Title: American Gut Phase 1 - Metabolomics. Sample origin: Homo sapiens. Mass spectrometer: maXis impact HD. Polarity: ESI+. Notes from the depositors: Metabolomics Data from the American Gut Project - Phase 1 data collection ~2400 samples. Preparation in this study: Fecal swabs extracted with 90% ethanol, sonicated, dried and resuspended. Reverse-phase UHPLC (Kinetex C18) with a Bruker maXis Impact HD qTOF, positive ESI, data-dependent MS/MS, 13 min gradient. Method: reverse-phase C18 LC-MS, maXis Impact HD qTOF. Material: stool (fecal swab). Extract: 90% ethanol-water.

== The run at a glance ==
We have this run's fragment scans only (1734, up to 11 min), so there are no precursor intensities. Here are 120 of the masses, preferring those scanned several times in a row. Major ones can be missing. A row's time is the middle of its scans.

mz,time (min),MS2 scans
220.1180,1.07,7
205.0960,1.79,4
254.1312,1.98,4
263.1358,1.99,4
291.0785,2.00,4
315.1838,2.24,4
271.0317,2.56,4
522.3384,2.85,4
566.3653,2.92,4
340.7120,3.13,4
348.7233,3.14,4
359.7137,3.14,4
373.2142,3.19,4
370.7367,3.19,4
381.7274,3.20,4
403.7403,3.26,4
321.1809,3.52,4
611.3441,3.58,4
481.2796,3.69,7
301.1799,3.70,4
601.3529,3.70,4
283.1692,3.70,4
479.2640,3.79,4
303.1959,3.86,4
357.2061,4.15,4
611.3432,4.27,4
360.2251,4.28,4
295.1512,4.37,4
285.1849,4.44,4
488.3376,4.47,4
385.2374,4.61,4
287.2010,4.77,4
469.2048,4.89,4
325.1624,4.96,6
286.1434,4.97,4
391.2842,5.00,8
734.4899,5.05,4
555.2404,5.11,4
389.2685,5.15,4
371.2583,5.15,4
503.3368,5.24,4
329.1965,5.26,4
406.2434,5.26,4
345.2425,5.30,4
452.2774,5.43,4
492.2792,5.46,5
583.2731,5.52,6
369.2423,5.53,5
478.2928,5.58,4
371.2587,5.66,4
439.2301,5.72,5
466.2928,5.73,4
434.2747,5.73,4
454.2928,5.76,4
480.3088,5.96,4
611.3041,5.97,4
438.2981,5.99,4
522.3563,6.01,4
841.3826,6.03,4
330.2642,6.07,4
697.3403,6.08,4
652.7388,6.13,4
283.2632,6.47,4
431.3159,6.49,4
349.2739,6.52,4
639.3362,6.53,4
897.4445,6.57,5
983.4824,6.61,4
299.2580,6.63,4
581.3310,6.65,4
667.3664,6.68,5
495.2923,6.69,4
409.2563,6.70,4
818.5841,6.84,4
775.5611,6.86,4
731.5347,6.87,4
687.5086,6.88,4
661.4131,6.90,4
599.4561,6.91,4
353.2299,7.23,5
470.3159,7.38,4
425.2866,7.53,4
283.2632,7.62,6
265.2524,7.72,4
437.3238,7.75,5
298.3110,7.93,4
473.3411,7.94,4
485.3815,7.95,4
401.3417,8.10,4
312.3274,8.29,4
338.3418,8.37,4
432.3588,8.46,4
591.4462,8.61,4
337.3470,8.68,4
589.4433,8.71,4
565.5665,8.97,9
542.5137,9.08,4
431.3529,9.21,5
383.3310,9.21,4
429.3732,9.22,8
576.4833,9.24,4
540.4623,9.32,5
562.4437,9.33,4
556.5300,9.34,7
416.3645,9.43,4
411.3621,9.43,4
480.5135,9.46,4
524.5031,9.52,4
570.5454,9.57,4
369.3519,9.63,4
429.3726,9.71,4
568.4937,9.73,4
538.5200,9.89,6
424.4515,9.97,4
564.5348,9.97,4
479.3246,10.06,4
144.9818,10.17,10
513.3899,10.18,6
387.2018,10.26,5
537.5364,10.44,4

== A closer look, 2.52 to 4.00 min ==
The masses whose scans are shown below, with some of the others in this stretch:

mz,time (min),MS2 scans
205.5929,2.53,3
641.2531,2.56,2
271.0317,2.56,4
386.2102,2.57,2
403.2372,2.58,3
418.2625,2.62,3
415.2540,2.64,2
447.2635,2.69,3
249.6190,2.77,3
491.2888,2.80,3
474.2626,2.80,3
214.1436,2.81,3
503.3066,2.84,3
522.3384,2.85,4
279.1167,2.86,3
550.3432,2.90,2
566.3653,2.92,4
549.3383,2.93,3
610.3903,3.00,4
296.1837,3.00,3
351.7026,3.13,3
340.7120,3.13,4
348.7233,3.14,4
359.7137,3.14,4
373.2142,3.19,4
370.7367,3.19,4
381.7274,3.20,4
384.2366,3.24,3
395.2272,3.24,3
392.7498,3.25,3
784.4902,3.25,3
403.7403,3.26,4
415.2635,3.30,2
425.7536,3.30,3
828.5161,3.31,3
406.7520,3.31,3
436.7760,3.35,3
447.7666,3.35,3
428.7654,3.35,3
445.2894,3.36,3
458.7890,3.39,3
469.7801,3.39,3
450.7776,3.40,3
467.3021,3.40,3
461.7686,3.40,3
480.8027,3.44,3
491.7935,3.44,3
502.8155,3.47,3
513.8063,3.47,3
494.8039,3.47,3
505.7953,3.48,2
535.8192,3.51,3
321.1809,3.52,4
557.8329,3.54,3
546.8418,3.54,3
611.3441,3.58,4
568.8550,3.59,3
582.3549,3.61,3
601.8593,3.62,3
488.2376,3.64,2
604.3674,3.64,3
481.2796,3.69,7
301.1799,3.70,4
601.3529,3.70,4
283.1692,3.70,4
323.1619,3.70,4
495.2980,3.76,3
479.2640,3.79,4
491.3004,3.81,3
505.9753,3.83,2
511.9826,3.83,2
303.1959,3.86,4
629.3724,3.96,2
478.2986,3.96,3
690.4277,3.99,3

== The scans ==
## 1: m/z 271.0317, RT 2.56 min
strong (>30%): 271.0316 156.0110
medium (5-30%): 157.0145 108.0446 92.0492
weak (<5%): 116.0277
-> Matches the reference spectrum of sulfamethizole. Formula C9H10N4O2S2, ion [M+H]+, structure Cc1nnc(NS(=O)(=O)c2ccc(N)cc2)s1. Belongs to Benzenoids / Benzene and substituted derivatives.
Assigned peaks:
- m/z 92.0492 C6H6N+ from *c1ccc(N)cc1
- m/z 108.0446 C6H6NO+
- m/z 116.0277 C3H6N3S+
- m/z 156.0110 C6H6NO2S+ from *S(=O)(=O)c1ccc(N)cc1
- m/z 271.0316 C9H11N4O2S2+ (precursor)

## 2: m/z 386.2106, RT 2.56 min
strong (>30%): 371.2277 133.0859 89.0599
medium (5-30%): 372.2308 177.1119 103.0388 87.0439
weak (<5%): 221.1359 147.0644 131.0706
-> Reads as magnesium adduct ion (MgC13H34N2O9+). A better scan would help confirm this.

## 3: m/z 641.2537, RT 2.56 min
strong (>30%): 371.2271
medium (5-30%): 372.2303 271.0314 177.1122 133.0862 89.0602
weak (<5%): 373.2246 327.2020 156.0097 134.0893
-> Fragments with one fitting formula: 133.0862 C6H13O3+, 89.0602 C4H9O2+.

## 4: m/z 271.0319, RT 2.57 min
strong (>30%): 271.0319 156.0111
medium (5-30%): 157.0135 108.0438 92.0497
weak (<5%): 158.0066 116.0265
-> sulfamethizole, C9H10N4O2S2, [M+H]+, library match (level 2). SMILES Cc1nnc(NS(=O)(=O)c2ccc(N)cc2)s1. (Benzenoids > Benzene and substituted derivatives).
Assigned peaks:
- m/z 92.0497 C6H6N+ from *c1ccc(N)cc1
- m/z 108.0438 C6H6NO+
- m/z 116.0265 C3H6N3S+
- m/z 156.0111 C6H6NO2S+ from *S(=O)(=O)c1ccc(N)cc1
- m/z 271.0319 C9H11N4O2S2+ (precursor)

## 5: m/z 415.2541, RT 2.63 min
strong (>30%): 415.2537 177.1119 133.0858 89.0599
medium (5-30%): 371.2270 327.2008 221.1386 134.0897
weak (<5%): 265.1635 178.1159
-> Putatively Nonaethylene glycol (C18H38O10, [M+H]+): OCCOCCOCCOCCOCCOCCOCCOCCOCCO. Belongs to Organic oxygen compounds / Organooxygen compounds.
Assigned peaks:
- m/z 89.0599 C4H9O2+ from *CCOCCO
- m/z 133.0858 C6H13O3+ from *CCOCCOCCO
- m/z 177.1119 C8H17O4+ from *CCOCCOCCOCCO
- m/z 221.1386 C10H21O5+ from *CCOCCOCCOCCOCCO
- m/z 265.1635 C12H25O6+ from *CCOCCOCCOCCOCCOCCO
- m/z 327.2008 C14H31O8+ from *OCCOCCOCCOCCOCCOCCOCCO
- m/z 371.2270 C16H35O9+
- m/z 415.2537 C18H39O10+ (precursor)

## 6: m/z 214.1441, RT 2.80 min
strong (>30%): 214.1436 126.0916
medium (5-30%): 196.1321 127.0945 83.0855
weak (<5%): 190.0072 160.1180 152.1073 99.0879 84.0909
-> Composition C11H20NO3+; not identified further.
Assigned peaks:
- m/z 83.0855 C6H11+
- m/z 126.0916 C7H12NO+
- m/z 196.1321 C11H18NO2+
- m/z 214.1436 C11H20NO3+ (precursor)

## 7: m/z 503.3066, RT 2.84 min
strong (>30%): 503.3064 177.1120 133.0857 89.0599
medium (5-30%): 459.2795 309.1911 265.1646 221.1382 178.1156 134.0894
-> [M+H]+, C22H46O12, OCCOCCOCCOCCOCCOCCOCCOCCOCCOCCOCCO, undecaethylene glycol [level 2]. Class: Organooxygen compounds.
Assigned peaks:
- m/z 89.0599 C4H9O2+ from *CCOCCO
- m/z 133.0857 C6H13O3+ from *CCOCCOCCO
- m/z 177.1120 C8H17O4+ from *CCOCCOCCOCCO
- m/z 221.1382 C10H21O5+ from *CCOCCOCCOCCOCCO
- m/z 265.1646 C12H25O6+ from *CCOCCOCCOCCOCCOCCO
- m/z 503.3064 C22H47O12+ (precursor)

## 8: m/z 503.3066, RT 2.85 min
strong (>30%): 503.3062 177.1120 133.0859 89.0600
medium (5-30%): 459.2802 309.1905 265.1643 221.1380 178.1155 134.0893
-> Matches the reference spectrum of undecaethylene glycol. Formula C22H46O12, ion [M+H]+, structure OCCOCCOCCOCCOCCOCCOCCOCCOCCOCCOCCO. Class: Organooxygen compounds.
Assigned peaks:
- m/z 89.0600 C4H9O2+ from *CCOCCO
- m/z 133.0859 C6H13O3+ from *CCOCCOCCO
- m/z 177.1120 C8H17O4+ from *CCOCCOCCOCCO
- m/z 221.1380 C10H21O5+ from *CCOCCOCCOCCOCCO
- m/z 265.1643 C12H25O6+ from *CCOCCOCCOCCOCCOCCO
- m/z 503.3062 C22H47O12+ (precursor)

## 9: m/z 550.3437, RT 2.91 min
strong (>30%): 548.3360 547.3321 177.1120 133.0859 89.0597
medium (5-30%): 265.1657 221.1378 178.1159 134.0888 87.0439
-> Likely formula C23H48O13 ([M+NH4]+, ion C23H52NO13+). Likely class: Organooxygen compounds.
Assigned peaks:
- m/z 87.0439 C4H7O2+
- m/z 89.0597 C4H9O2+
- m/z 133.0859 C6H13O3+
- m/z 177.1120 C8H17O4+
- m/z 221.1378 C10H21O5+
- m/z 265.1657 C12H25O6+
Possible structures for C23H48O13 [M+NH4]+ (probability):
- OCCOCCOCCOCCOCCOCCOCCOCCOCCOCCOCCOCO (in silico) 6%
- OCCOCCOCCOCCOCCOCCOCCOCCOCCOCCOCC(O)CO (in silico) 5%
- none of these 89%

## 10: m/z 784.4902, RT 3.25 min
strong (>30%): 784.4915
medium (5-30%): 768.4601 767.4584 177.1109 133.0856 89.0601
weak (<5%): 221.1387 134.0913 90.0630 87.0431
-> Composition C34H74NO18+; not identified further. Likely class: Organooxygen compounds.
Assigned peaks:
- m/z 87.0431 C4H7O2+
- m/z 89.0601 C4H9O2+
- m/z 133.0856 C6H13O3+
- m/z 177.1109 C8H17O4+
- m/z 221.1387 C10H21O5+
- m/z 767.4584 C34H71O18+
- m/z 784.4915 C34H74NO18+ (precursor)

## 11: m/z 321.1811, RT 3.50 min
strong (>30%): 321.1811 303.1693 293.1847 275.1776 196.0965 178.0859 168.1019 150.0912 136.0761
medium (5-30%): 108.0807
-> Likely formula C17H24N2O4 ([M+H]+, ion C17H25N2O4+).
Assigned peaks:
- m/z 108.0807 C7H10N+
- m/z 136.0761 C8H10NO+
- m/z 150.0912 C9H12NO+
- m/z 168.1019 C9H14NO2+
- m/z 178.0859 C10H12NO2+
- m/z 196.0965 C10H14NO3+
- m/z 293.1847 C16H25N2O3+
- m/z 303.1693 C17H23N2O3+
- m/z 321.1811 C17H25N2O4+ (precursor)

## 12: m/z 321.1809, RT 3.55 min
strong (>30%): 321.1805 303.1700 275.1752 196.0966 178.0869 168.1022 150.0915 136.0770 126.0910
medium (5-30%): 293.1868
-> Likely formula C17H24N2O4 ([M+H]+, ion C17H25N2O4+).
Assigned peaks:
- m/z 126.0910 C7H12NO+
- m/z 150.0915 C9H12NO+
- m/z 168.1022 C9H14NO2+
- m/z 178.0869 C10H12NO2+
- m/z 196.0966 C10H14NO3+
- m/z 275.1752 C16H23N2O2+
- m/z 293.1868 C16H25N2O3+
- m/z 303.1700 C17H23N2O3+
- m/z 321.1805 C17H25N2O4+ (precursor)

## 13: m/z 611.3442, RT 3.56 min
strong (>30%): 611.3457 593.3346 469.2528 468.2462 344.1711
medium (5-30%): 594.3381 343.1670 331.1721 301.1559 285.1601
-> Likely formula C33H46N4O7 ([M+H]+, ion C33H47N4O7+). Likely class: Tetrapyrroles and derivatives.
Assigned peaks:
- m/z 285.1601 C17H21N2O2+
- m/z 301.1559 C17H21N2O3+
- m/z 331.1721 C14H25N3O6+•
- m/z 344.1711 C16H26NO7+
- m/z 468.2462 C26H34N3O5+
- m/z 593.3346 C33H45N4O6+
- m/z 611.3457 C33H47N4O7+ (precursor)
Possible structures for C33H46N4O7 [M+H]+ (probability):
- CCC1C(C=C2NC(Cc3[nH]c(CC4NC(=O)C(C(C)O)=C4C)c(C)c3CCC(=O)O)=C(CCC(=O)O)C2C)NC(=O)C1C 6%
- CC=C1C(O)NC(Cc2[nH]c(C=c3[nH]c(=C(O)C4NC(=O)C(C)C4CC)c(C)c3CCC(=O)O)c(CCC(=O)O)c2C)C1C 6%
- none of these 88%

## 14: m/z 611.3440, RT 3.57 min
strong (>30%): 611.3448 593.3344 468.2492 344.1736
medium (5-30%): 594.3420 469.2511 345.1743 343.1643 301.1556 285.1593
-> Likely formula C33H46N4O7 ([M+H]+, ion C33H47N4O7+). Likely class: Tetrapyrroles and derivatives.
Assigned peaks:
- m/z 285.1593 C17H21N2O2+
- m/z 301.1556 C17H21N2O3+
- m/z 343.1643 C19H23N2O4+
- m/z 344.1736 C22H22N3O+
- m/z 468.2492 C26H34N3O5+
- m/z 593.3344 C33H45N4O6+
- m/z 594.3420 C33H46N4O6+•
- m/z 611.3448 C33H47N4O7+ (precursor)
Possible structures for C33H46N4O7 [M+H]+ (probability):
- CCC1C(C=C2NC(Cc3[nH]c(CC4NC(=O)C(C(C)O)=C4C)c(C)c3CCC(=O)O)=C(CCC(=O)O)C2C)NC(=O)C1C 6%
- CC=C1C(O)NC(Cc2[nH]c(C=c3[nH]c(=C(O)C4NC(=O)C(C)C4CC)c(C)c3CCC(=O)O)c(CCC(=O)O)c2C)C1C 6%
- none of these 88%

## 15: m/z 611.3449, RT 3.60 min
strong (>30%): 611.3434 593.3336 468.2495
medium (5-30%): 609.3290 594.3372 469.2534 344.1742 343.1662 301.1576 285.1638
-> Likely formula C33H46N4O7 ([M+H]+, ion C33H47N4O7+). Likely class: Tetrapyrroles and derivatives.
Assigned peaks:
- m/z 301.1576 C22H21O+
- m/z 343.1662 C19H23N2O4+
- m/z 344.1742 C22H22N3O+
- m/z 593.3336 C33H45N4O6+
- m/z 594.3372 C33H46N4O6+•
- m/z 611.3434 C33H47N4O7+ (precursor)
Possible structures for C33H46N4O7 [M+H]+ (probability):
- CCC1C(C=C2NC(Cc3[nH]c(CC4NC(=O)C(C(C)O)=C4C)c(C)c3CCC(=O)O)=C(CCC(=O)O)C2C)NC(=O)C1C 6%
- CC=C1C(O)NC(Cc2[nH]c(C=c3[nH]c(=C(O)C4NC(=O)C(C)C4CC)c(C)c3CCC(=O)O)c(CCC(=O)O)c2C)C1C 6%
- none of these 88%

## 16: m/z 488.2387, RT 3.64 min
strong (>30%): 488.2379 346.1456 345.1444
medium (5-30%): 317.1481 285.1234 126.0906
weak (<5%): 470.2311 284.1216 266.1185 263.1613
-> Composition C25H34N3O7+; not identified further.
Assigned peaks:
- m/z 126.0906 C7H12NO+
- m/z 266.1185 C17H16NO2+
- m/z 285.1234 C16H17N2O3+
- m/z 317.1481 C17H21N2O4+
- m/z 345.1444 C18H21N2O5+
- m/z 488.2379 C25H34N3O7+ (precursor)

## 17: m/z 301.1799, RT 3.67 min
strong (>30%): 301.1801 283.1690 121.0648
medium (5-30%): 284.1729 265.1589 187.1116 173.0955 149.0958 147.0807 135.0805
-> Composition C19H25O3+; not identified further. Likely class: Steroids and steroid derivatives.
Assigned peaks:
- m/z 121.0648 C8H9O+
- m/z 135.0805 C9H11O+
- m/z 147.0807 C10H11O+
- m/z 149.0958 C10H13O+
- m/z 173.0955 C12H13O+
- m/z 187.1116 C13H15O+
- m/z 265.1589 C19H21O+
- m/z 283.1690 C19H23O2+
- m/z 301.1801 C19H25O3+ (precursor)

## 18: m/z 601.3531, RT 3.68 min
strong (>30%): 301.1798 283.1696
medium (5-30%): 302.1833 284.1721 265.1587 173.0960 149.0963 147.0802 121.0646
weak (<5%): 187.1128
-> Composition C38H49O6+; not identified further. Likely class: Steroids and steroid derivatives.
Assigned peaks:
- m/z 121.0646 C8H9O+
- m/z 147.0802 C10H11O+
- m/z 149.0963 C10H13O+
- m/z 173.0960 C12H13O+
- m/z 265.1587 C19H21O+
- m/z 283.1696 C19H23O2+
- m/z 301.1798 C19H25O3+

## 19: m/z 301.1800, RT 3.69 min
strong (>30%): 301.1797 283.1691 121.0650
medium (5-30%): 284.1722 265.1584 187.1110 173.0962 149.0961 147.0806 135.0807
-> Composition C19H25O3+; not identified further. Likely class: Steroids and steroid derivatives.
Assigned peaks:
- m/z 121.0650 C8H9O+
- m/z 135.0807 C9H11O+
- m/z 147.0806 C10H11O+
- m/z 149.0961 C10H13O+
- m/z 173.0962 C12H13O+
- m/z 187.1110 C13H15O+
- m/z 265.1584 C19H21O+
- m/z 283.1691 C19H23O2+
- m/z 301.1797 C19H25O3+ (precursor)

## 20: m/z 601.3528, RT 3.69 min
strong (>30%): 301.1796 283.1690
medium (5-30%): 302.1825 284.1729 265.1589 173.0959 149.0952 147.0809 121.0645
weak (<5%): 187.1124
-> Composition C38H49O6+; not identified further. Likely class: Steroids and steroid derivatives.
Assigned peaks:
- m/z 121.0645 C8H9O+
- m/z 147.0809 C10H11O+
- m/z 149.0952 C10H13O+
- m/z 173.0959 C12H13O+
- m/z 265.1589 C19H21O+
- m/z 283.1690 C19H23O2+
- m/z 301.1796 C19H25O3+

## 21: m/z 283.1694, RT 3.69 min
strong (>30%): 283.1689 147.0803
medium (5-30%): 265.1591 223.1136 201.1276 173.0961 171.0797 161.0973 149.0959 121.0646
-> Composition C19H23O2+; not identified further. Likely class: Steroids and steroid derivatives.
Assigned peaks:
- m/z 121.0646 C8H9O+
- m/z 147.0803 C10H11O+
- m/z 149.0959 C10H13O+
- m/z 171.0797 C12H11O+
- m/z 173.0961 C12H13O+
- m/z 201.1276 C14H17O+
- m/z 265.1591 C19H21O+
- m/z 283.1689 C19H23O2+ (precursor)

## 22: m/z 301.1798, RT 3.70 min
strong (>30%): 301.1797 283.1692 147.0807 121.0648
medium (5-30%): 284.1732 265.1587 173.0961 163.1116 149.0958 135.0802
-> Composition C19H25O3+; not identified further. Likely class: Steroids and steroid derivatives.
Assigned peaks:
- m/z 121.0648 C8H9O+
- m/z 135.0802 C9H11O+
- m/z 147.0807 C10H11O+
- m/z 149.0958 C10H13O+
- m/z 163.1116 C11H15O+
- m/z 173.0961 C12H13O+
- m/z 265.1587 C19H21O+
- m/z 283.1692 C19H23O2+
- m/z 301.1797 C19H25O3+ (precursor)

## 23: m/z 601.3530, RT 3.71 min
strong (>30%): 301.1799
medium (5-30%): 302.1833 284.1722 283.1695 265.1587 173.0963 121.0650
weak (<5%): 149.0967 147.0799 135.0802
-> Composition C38H49O6+; not identified further. Likely class: Steroids and steroid derivatives.
Assigned peaks:
- m/z 121.0650 C8H9O+
- m/z 147.0799 C10H11O+
- m/z 149.0967 C10H13O+
- m/z 173.0963 C12H13O+
- m/z 265.1587 C19H21O+
- m/z 283.1695 C19H23O2+
- m/z 301.1799 C19H25O3+

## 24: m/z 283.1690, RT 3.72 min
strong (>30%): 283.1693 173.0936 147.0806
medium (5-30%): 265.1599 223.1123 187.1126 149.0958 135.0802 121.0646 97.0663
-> Composition C19H23O2+; not identified further. Likely class: Steroids and steroid derivatives.
Assigned peaks:
- m/z 121.0646 C8H9O+
- m/z 135.0802 C9H11O+
- m/z 147.0806 C10H11O+
- m/z 149.0958 C10H13O+
- m/z 223.1123 C16H15O+
- m/z 283.1693 C19H23O2+ (precursor)

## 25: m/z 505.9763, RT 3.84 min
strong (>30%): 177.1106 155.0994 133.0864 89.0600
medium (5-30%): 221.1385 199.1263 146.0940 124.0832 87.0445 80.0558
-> Fragments with one fitting formula: 133.0864 C6H13O3+, 89.0600 C4H9O2+, 87.0445 C4H7O2+.

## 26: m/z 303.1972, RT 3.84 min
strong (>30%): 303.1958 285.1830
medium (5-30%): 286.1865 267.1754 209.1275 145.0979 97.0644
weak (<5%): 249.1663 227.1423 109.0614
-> Composition C19H27O3+; not identified further. A better scan would help confirm this.
Assigned peaks:
- m/z 97.0644 C6H9O+
- m/z 227.1423 C16H19O+
- m/z 267.1754 C19H23O+
- m/z 285.1830 C19H25O2+
- m/z 303.1958 C19H27O3+ (precursor)
Possible structures for C19H26O3 [M+H]+ (probability):
- formestane, CC12CCC3C(CCC4=C(O)C(=O)CCC43C)C1CCC2=O 23%
- 4-Androsten-11beta-ol-3,17-dione, CC12CC(O)C3C(CCC4=CC(=O)CCC43C)C1CCC2=O 13%
- CC12CCC3C(CC=C4CC(O)CC(=O)C43C)C1CCC2=O 7%
- none of these 57%

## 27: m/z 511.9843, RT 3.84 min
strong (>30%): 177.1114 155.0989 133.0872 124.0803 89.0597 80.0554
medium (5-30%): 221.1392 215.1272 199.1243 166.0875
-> Fragments with one fitting formula: 89.0597 C4H9O2+.

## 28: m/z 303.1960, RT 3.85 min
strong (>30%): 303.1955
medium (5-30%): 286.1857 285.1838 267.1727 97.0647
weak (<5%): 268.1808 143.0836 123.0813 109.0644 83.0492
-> Likely formula C19H26O3 ([M+H]+, ion C19H27O3+).
Assigned peaks:
- m/z 83.0492 C5H7O+
- m/z 97.0647 C6H9O+
- m/z 109.0644 C7H9O+
- m/z 267.1727 C19H23O+
- m/z 268.1808 C19H24O+•
- m/z 285.1838 C19H25O2+
- m/z 303.1955 C19H27O3+ (precursor)
Possible structures for C19H26O3 [M+H]+ (probability):
- 4-Androsten-11beta-ol-3,17-dione, CC12CC(O)C3C(CCC4=CC(=O)CCC43C)C1CCC2=O 31%
- 9alpha-hydroxy-androst-4-ene-3,17-dione, CC12CCC3(O)C(CCC4=CC(=O)CCC43C)C1CCC2=O 15%
- 12beta-hydroxyandrost-4-ene-3,17-dione, CC12CCC(=O)C=C1CCC1C2CC(O)C2(C)C(=O)CCC12 13%
- CC12CCC3C4(C)CCC(=O)C=C4CCC3(O)C1CCC2=O 10%
- none of these 31%

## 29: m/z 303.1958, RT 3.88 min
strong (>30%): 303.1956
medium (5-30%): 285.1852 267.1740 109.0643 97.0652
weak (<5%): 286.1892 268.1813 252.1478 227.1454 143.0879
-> Likely formula C19H26O3 ([M+H]+, ion C19H27O3+).
Assigned peaks:
- m/z 97.0652 C6H9O+
- m/z 109.0643 C7H9O+
- m/z 267.1740 C19H23O+
- m/z 268.1813 C19H24O+•
- m/z 285.1852 C19H25O2+
- m/z 303.1956 C19H27O3+ (precursor)
Possible structures for C19H26O3 [M+H]+ (probability):
- 4-Androsten-11beta-ol-3,17-dione, CC12CC(O)C3C(CCC4=CC(=O)CCC43C)C1CCC2=O 31%
- 9alpha-hydroxy-androst-4-ene-3,17-dione, CC12CCC3(O)C(CCC4=CC(=O)CCC43C)C1CCC2=O 15%
- 12beta-hydroxyandrost-4-ene-3,17-dione, CC12CCC(=O)C=C1CCC1C2CC(O)C2(C)C(=O)CCC12 13%
- CC12CCC3C4(C)CCC(=O)C=C4CCC3(O)C1CCC2=O 10%
- none of these 31%

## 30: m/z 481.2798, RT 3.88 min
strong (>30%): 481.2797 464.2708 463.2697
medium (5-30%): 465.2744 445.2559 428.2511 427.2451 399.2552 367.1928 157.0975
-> Best ion formula, uncertain: C26H41O8+. Another ion of the same compound would help confirm this.
Assigned peaks:
- m/z 427.2451 C26H35O5+
- m/z 445.2559 C26H37O6+
- m/z 463.2697 C26H39O7+
- m/z 481.2797 C26H41O8+ (precursor)

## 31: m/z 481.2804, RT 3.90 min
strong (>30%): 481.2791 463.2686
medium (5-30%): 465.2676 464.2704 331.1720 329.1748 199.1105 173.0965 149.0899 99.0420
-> Precursor loses H2O to 463.2686.

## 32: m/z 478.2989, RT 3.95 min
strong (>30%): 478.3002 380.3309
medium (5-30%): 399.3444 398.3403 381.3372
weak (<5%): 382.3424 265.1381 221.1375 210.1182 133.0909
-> Best ion formula, uncertain: C27H44NO4S+. Likely class: Steroids and steroid derivatives.
Assigned peaks:
- m/z 380.3309 C27H42N+
- m/z 398.3403 C27H44NO+
- m/z 478.3002 C27H44NO4S+ (precursor)

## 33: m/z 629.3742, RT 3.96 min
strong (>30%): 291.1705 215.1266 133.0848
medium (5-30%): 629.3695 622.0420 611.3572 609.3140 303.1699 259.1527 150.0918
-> Best ion formula, uncertain: C29H57O14+. A better scan would help confirm this.

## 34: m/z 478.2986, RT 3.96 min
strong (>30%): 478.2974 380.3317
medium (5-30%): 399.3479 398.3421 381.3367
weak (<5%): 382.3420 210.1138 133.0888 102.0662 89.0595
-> Best ion formula, uncertain: C27H44NO4S+. Likely class: Steroids and steroid derivatives.
Assigned peaks:
- m/z 380.3317 C27H42N+
- m/z 398.3421 C27H44NO+
- m/z 478.2974 C27H44NO4S+ (precursor)

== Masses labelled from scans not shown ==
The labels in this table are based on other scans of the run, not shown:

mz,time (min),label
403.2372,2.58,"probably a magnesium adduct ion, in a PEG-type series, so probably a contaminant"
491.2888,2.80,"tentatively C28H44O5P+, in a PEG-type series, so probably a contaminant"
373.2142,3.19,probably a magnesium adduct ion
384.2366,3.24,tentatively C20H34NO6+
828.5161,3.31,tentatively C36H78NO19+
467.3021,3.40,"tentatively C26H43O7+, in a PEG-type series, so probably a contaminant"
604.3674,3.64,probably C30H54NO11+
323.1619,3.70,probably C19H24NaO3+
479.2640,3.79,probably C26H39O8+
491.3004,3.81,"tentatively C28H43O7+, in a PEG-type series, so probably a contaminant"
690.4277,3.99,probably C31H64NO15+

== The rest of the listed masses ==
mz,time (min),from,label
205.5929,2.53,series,"likely a PEG-type polymer or detergent, in a series with steps of C2H4O"
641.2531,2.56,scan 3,unknown
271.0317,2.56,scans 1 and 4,"putatively sulfamethizole, C9H10N4O2S2 [M+H]+, often an added standard"
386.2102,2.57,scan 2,"probably a magnesium adduct ion, in a PEG-type series, so probably a contaminant"
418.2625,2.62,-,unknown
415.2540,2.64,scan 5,"putatively Nonaethylene glycol, C18H38O10 [M+H]+, usually a lab contaminant"
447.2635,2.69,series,"likely a PEG-type polymer or detergent, in a series with steps of C2H4O"
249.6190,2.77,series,"likely a PEG-type polymer or detergent, in a series with steps of C2H4O"
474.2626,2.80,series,"likely a PEG-type polymer or detergent, in a series with steps of C2H4O"
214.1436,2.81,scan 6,C11H20NO3+
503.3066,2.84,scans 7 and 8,"putatively undecaethylene glycol, C22H46O12 [M+H]+, usually a lab contaminant"
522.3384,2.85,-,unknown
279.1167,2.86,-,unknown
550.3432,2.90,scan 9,probably C23H48O13 [M+NH4]+
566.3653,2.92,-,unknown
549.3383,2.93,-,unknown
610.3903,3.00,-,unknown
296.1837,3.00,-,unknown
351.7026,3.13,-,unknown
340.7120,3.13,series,"likely a PEG-type polymer or detergent, in a series with steps of C2H4O"
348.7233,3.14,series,"likely a PEG-type polymer or detergent, in a series with steps of C2H4O"
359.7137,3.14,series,"likely a PEG-type polymer or detergent, in a series with steps of C2H4O"
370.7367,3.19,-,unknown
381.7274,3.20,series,"likely a PEG-type polymer or detergent, in a series with steps of C2H4O"
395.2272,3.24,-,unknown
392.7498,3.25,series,"likely a PEG-type polymer or detergent, in a series with steps of C2H4O"
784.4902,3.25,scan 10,C34H74NO18+
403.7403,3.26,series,"likely a PEG-type polymer or detergent, in a series with steps of C2H4O"
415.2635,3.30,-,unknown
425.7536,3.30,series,"likely a PEG-type polymer or detergent, in a series with steps of C2H4O"
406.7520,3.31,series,"likely a PEG-type polymer or detergent, in a series with steps of C2H4O"
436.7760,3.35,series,"likely a PEG-type polymer or detergent, in a series with steps of C2H4O"
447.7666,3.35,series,"likely a PEG-type polymer or detergent, in a series with steps of C2H4O"
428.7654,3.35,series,"likely a PEG-type polymer or detergent, in a series with steps of C2H4O"
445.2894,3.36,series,"likely a PEG-type polymer or detergent, in a series with steps of C2H4O"
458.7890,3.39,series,"likely a PEG-type polymer or detergent, in a series with steps of C2H4O"
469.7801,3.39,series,"likely a PEG-type polymer or detergent, in a series with steps of C2H4O"
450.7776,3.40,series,"likely a PEG-type polymer or detergent, in a series with steps of C2H4O"
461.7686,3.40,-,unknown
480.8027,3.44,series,"likely a PEG-type polymer or detergent, in a series with steps of C2H4O"
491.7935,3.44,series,"likely a PEG-type polymer or detergent, in a series with steps of C2H4O"
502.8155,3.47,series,"likely a PEG-type polymer or detergent, in a series with steps of C2H4O"
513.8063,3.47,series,"likely a PEG-type polymer or detergent, in a series with steps of C2H4O"
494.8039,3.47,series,"likely a PEG-type polymer or detergent, in a series with steps of C2H4O"
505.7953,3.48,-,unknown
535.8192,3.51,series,"likely a PEG-type polymer or detergent, in a series with steps of C2H4O"
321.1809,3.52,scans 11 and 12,probably C17H24N2O4 [M+H]+
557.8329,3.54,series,"likely a PEG-type polymer or detergent, in a series with steps of C2H4O"
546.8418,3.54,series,"likely a PEG-type polymer or detergent, in a series with steps of C2H4O"
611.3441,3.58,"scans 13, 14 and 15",probably C33H46N4O7 [M+H]+
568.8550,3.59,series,"likely a PEG-type polymer or detergent, in a series with steps of C2H4O"
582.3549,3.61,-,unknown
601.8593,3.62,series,"likely a PEG-type polymer or detergent, in a series with steps of C2H4O"
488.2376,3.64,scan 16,C25H34N3O7+
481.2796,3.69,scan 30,tentatively C26H41O8+
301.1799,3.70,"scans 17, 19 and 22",C19H25O3+
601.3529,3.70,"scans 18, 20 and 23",C38H49O6+
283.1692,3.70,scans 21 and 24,C19H23O2+
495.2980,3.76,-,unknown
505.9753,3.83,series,"likely a PEG-type polymer or detergent, in a series with steps of C2H4O"
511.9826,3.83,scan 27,unknown
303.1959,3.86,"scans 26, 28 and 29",probably C19H26O3 [M+H]+
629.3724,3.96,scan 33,"tentatively C29H57O14+, in a PEG-type series, so probably a contaminant"
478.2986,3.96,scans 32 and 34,tentatively C27H44NO4S+